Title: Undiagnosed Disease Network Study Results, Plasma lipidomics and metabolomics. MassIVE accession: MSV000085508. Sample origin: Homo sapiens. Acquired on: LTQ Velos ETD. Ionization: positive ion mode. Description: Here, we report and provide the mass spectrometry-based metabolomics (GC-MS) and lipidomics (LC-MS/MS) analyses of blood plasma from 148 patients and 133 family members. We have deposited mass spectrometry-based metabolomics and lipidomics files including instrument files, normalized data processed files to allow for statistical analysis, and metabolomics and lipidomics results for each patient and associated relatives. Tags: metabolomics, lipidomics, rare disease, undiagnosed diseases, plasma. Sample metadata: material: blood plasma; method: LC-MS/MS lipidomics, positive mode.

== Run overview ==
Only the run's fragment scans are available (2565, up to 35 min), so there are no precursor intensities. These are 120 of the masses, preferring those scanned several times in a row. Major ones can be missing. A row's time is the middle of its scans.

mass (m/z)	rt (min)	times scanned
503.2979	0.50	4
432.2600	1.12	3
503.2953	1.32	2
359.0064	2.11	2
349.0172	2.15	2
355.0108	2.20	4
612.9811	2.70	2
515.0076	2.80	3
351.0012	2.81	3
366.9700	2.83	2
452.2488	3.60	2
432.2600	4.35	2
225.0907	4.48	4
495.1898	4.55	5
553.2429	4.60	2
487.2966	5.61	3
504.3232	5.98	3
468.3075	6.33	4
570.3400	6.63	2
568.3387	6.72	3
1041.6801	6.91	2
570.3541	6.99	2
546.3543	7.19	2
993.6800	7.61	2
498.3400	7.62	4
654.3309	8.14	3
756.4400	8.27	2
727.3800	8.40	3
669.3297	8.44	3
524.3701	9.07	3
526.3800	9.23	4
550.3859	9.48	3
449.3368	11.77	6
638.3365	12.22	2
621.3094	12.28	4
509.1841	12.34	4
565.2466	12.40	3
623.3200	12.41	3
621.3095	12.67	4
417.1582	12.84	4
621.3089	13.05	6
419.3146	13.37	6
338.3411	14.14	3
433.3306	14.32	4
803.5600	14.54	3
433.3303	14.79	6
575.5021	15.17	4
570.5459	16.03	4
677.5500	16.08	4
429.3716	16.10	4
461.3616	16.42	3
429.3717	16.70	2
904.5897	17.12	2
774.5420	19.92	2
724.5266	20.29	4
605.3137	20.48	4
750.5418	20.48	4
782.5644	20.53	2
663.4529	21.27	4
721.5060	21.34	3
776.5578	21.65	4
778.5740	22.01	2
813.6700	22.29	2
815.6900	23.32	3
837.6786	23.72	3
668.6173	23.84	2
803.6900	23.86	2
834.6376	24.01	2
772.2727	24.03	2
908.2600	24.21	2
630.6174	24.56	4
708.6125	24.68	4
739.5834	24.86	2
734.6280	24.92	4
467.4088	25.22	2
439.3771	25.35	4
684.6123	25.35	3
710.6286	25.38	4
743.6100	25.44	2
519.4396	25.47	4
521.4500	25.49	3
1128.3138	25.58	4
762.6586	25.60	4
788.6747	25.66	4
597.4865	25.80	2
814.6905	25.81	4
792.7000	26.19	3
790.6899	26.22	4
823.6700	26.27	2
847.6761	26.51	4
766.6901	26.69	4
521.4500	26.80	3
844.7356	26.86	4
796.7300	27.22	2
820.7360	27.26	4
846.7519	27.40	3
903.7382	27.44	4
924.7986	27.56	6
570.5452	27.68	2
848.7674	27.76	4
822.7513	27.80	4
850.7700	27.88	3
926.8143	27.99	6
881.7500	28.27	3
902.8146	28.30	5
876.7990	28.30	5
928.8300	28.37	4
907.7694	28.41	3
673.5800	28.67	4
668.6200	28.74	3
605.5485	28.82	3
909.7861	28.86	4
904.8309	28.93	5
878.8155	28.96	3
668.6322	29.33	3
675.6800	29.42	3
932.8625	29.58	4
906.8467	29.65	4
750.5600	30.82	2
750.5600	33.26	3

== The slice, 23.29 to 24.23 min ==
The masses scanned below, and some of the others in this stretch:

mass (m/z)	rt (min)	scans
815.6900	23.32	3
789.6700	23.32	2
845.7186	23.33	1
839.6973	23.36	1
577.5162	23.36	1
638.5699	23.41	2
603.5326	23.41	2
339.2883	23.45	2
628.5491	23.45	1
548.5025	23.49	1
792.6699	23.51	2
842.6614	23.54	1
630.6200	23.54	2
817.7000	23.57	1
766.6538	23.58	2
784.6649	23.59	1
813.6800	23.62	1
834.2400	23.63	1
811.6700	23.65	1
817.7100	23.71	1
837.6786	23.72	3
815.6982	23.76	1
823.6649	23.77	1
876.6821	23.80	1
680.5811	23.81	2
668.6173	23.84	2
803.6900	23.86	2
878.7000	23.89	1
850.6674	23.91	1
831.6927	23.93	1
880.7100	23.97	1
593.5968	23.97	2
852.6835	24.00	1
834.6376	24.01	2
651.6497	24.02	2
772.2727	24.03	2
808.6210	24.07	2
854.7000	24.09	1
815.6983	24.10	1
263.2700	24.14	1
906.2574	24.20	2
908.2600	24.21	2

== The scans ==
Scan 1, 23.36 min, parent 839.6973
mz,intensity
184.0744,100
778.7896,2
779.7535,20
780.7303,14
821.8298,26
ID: Fragments are those of a sphingomyelin. Mass fits SM 44:3;O2, C49H95N2O6P, as [M+H]+.

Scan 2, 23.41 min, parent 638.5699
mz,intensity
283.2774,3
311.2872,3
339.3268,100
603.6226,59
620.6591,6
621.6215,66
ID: Best ion formula, uncertain: C39H76NO5+.

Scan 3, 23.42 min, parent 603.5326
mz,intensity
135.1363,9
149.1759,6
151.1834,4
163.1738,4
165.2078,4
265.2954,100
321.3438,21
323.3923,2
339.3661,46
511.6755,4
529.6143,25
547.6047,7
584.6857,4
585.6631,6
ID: The ion is C39H71O4+. This scan alone may not settle the call.

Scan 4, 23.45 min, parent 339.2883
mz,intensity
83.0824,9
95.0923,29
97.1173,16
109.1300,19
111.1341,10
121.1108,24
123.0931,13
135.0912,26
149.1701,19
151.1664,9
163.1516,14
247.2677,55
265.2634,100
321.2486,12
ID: The ion is C21H39O3+. This scan alone may not settle the call.

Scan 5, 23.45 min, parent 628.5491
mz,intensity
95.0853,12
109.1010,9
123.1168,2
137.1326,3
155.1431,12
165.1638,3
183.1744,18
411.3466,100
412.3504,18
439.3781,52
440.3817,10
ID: Level 3: TG 34:0 | C37H70O6 | [M+NH4]+. Only the total of carbons and double bonds is known.
Annotated peaks:
  95.0853 C7H11+
  109.1010 C8H13+
  155.1431 C10H19O+
  183.1744 C12H23O+
  411.3466 C25H47O4+
  439.3781 C27H51O4+

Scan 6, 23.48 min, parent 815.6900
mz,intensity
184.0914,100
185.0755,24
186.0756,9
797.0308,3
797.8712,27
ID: Best ion formula, uncertain: C47H94N2O6P+. The selected precursor is its M+2 isotope peak.

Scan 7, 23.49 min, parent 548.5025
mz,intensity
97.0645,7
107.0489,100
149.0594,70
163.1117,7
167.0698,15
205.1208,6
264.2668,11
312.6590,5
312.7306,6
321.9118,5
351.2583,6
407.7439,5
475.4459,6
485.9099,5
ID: Likely Irganox 1076, CCCCCCCCCCCCCCCCCCOC(=O)CCc1cc(C(C)(C)C)c(O)c(C(C)(C)C)c1 or a close isomer (C35H62O3, [M+NH4]+). Likely class: Fatty Acyls.
Annotated peaks:
  97.0645 C6H9O+
  107.0489 C7H7O+
  149.0594 C9H9O2+
  163.1117 C11H15O+
  167.0698 C9H11O3+

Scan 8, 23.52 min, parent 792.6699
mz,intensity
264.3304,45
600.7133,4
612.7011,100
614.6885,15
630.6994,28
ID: The ion is C48H90NO7+. This scan alone may not settle the call. Some main peaks are unassigned, so the spectrum may be mixed.

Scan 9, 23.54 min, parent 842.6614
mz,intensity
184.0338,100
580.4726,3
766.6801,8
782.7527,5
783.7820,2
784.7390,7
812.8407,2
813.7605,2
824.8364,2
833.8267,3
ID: The ion is C48H93NO8P+. This scan alone may not settle the call.

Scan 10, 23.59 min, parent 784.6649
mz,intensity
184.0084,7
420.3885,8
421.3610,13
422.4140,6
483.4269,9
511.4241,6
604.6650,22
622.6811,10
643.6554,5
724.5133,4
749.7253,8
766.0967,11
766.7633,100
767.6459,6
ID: The ion is C46H90NO8+. This scan alone may not settle the call. Some main peaks are unassigned, so the spectrum may be mixed.

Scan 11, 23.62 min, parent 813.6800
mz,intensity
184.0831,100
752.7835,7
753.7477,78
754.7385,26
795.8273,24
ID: Best ion formula, uncertain: C47H94N2O6P+. This scan alone may not settle the call. Some main peaks are unassigned, so the spectrum may be mixed.

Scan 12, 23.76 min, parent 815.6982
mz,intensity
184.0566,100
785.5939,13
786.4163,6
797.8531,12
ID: Best ion formula, uncertain: C47H96N2O6P+. Some main peaks are unassigned, so the spectrum may be mixed.

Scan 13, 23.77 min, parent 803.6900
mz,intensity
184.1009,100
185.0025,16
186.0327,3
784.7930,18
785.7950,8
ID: Best ion formula, uncertain: C46H94N2O6P+. The selected precursor is its M+2 isotope peak.

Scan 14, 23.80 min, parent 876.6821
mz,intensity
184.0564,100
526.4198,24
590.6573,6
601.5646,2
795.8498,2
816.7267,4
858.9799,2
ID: Best ion formula, uncertain: C52H95NO7P+. This scan alone may not settle the call.

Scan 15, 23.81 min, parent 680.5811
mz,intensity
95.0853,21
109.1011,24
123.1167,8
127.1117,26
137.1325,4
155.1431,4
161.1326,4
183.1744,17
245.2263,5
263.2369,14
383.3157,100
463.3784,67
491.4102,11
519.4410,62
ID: Lipid: TG 38:2 (C41H74O6, [M+NH4]+).
Annotated peaks:
  95.0853 C7H11+
  109.1011 C8H13+
  123.1167 C9H15+
  127.1117 C8H15O+
  183.1744 C12H23O+
  245.2263 C18H29+
  263.2369 C18H31O+
  383.3157 C23H43O4+
  463.3784 C29H51O4+
  491.4102 C31H55O4+
  519.4410 C33H59O4+

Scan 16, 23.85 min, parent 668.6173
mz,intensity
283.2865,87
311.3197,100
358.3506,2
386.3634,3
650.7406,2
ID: Best ion formula, uncertain: C41H82NO5+.

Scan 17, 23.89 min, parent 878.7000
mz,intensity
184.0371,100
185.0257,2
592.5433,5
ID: Likely formula C52H96NO7P ([M+H]+, ion C52H97NO7P+). This scan alone may not settle the call.
Annotated peaks:
  184.0371 C4H11NO5P+

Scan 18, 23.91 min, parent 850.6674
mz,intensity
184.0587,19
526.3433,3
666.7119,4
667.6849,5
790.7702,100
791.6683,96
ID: Best ion formula, uncertain: C50H93NO7P+. This scan alone may not settle the call.

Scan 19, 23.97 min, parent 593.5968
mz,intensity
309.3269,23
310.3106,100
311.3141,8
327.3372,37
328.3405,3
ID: Likely CCCCCCCCCCCCCCCCCC(=O)NCCNC(=O)CCCCCCCCCCCCCCCCC or a close isomer (C38H76N2O2, [M+H]+). Likely class: Fatty Acyls.
Annotated peaks:
  309.3269 C20H41N2+
  310.3106 C20H40NO+
  327.3372 C20H43N2O+

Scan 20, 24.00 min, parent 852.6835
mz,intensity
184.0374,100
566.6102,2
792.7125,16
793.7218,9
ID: Probably PC O-42:4, C50H94NO7P, as [M+H]+. This scan alone may not settle the call.
Annotated peaks:
  184.0374 C4H11NO5P+

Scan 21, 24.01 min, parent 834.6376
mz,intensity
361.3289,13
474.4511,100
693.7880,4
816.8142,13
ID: The ion is C49H89NO7P+. Likely class: Glycerophospholipids. This scan alone may not settle the call.
Annotated peaks:
  474.4511 C28H60NO4+

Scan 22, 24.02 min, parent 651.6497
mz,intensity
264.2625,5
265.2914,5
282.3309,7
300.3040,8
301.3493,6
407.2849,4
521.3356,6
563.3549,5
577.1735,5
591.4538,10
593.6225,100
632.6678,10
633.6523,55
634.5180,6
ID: Reads as inorganic or metal-containing ion. This scan alone may not settle the call.

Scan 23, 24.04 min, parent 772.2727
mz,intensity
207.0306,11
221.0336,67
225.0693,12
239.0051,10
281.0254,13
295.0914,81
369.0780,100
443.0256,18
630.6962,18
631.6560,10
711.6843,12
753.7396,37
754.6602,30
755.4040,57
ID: Reads as siloxane background ion. This scan alone may not settle the call.

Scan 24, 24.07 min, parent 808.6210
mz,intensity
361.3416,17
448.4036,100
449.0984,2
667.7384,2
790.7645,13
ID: The ion is C47H87NO7P+. Likely class: Glycerophospholipids. This scan alone may not settle the call.

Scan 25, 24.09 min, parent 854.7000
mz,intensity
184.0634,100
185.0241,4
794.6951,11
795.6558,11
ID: Best ion formula, uncertain: C50H97NO7P+. This scan alone may not settle the call.

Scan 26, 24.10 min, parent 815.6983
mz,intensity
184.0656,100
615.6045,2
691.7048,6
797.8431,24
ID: Best ion formula, uncertain: C47H96N2O6P+.

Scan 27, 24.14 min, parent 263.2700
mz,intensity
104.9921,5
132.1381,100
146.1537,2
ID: Best ion formula, uncertain: C14H35N2O2+.
Annotated peaks:
  132.1381 C7H18NO+

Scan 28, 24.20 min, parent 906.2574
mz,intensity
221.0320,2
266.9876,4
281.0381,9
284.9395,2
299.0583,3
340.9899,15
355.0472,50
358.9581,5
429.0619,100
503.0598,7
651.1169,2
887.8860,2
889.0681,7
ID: Reads as siloxane background ion. This scan alone may not settle the call.

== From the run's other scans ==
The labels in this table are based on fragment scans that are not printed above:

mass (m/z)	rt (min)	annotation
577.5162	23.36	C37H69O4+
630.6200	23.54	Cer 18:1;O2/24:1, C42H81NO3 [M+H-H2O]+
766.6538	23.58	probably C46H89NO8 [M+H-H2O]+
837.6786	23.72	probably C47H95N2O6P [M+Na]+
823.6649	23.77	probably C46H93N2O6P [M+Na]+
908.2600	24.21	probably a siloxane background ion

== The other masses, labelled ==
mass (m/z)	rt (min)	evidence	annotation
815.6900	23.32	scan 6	perhaps an isotope peak of C47H94N2O6P+
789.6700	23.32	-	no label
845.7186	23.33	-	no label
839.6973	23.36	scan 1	SM 44:3;O2, C49H95N2O6P [M+H]+
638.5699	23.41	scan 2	tentatively C39H76NO5+
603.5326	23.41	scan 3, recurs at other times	probably C39H71O4+ (perhaps background, or a peak's tail)
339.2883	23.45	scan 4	probably C21H39O3+
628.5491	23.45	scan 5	TG 34:0, C37H70O6 [M+NH4]+
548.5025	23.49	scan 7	likely Irganox 1076 or an isomer, C35H62O3 [M+NH4]+, usually a lab contaminant
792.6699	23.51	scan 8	probably C48H90NO7+ (the spectrum may be mixed)
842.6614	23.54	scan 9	probably C48H93NO8P+
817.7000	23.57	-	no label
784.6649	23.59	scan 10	probably C46H90NO8+ (the spectrum may be mixed)
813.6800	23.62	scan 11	tentatively C47H94N2O6P+ (the spectrum may be mixed)
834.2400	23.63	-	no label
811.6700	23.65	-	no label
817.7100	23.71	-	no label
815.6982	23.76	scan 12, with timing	probably [M+H]+ of the molecule that gives 837.6786 (C47H95N2O6P)
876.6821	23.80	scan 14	tentatively C52H95NO7P+
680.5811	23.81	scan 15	TG 38:2, C41H74O6 [M+NH4]+
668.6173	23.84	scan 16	tentatively C41H82NO5+
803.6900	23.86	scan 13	perhaps an isotope peak of C46H94N2O6P+
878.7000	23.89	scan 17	probably C52H96NO7P [M+H]+
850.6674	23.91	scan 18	tentatively C50H93NO7P+
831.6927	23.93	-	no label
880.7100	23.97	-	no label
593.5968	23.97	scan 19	likely CCCCCCCCCCCCCCCCCC(=O)NCCNC(=O)CCCCCCCCCCCCCCCCC or an isomer, C38H76N2O2 [M+H]+, usually a lab contaminant
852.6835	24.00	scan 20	likely PC O-42:4, C50H94NO7P [M+H]+
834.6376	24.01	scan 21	probably C49H89NO7P+
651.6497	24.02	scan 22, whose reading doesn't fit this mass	no label
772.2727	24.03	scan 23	probably a siloxane background ion
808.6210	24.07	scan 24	probably C47H87NO7P+
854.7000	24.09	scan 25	tentatively C50H97NO7P+
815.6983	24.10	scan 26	tentatively C47H96N2O6P+
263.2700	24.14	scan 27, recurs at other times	tentatively C14H35N2O2+ (perhaps background, or a peak's tail)
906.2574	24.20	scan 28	probably a siloxane background ion

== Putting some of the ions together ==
- At 23.72 min, 2 masses probably come from one molecule, C47H95N2O6P: 837.6786 [M+Na]+ and 815.6982 [M+H]+.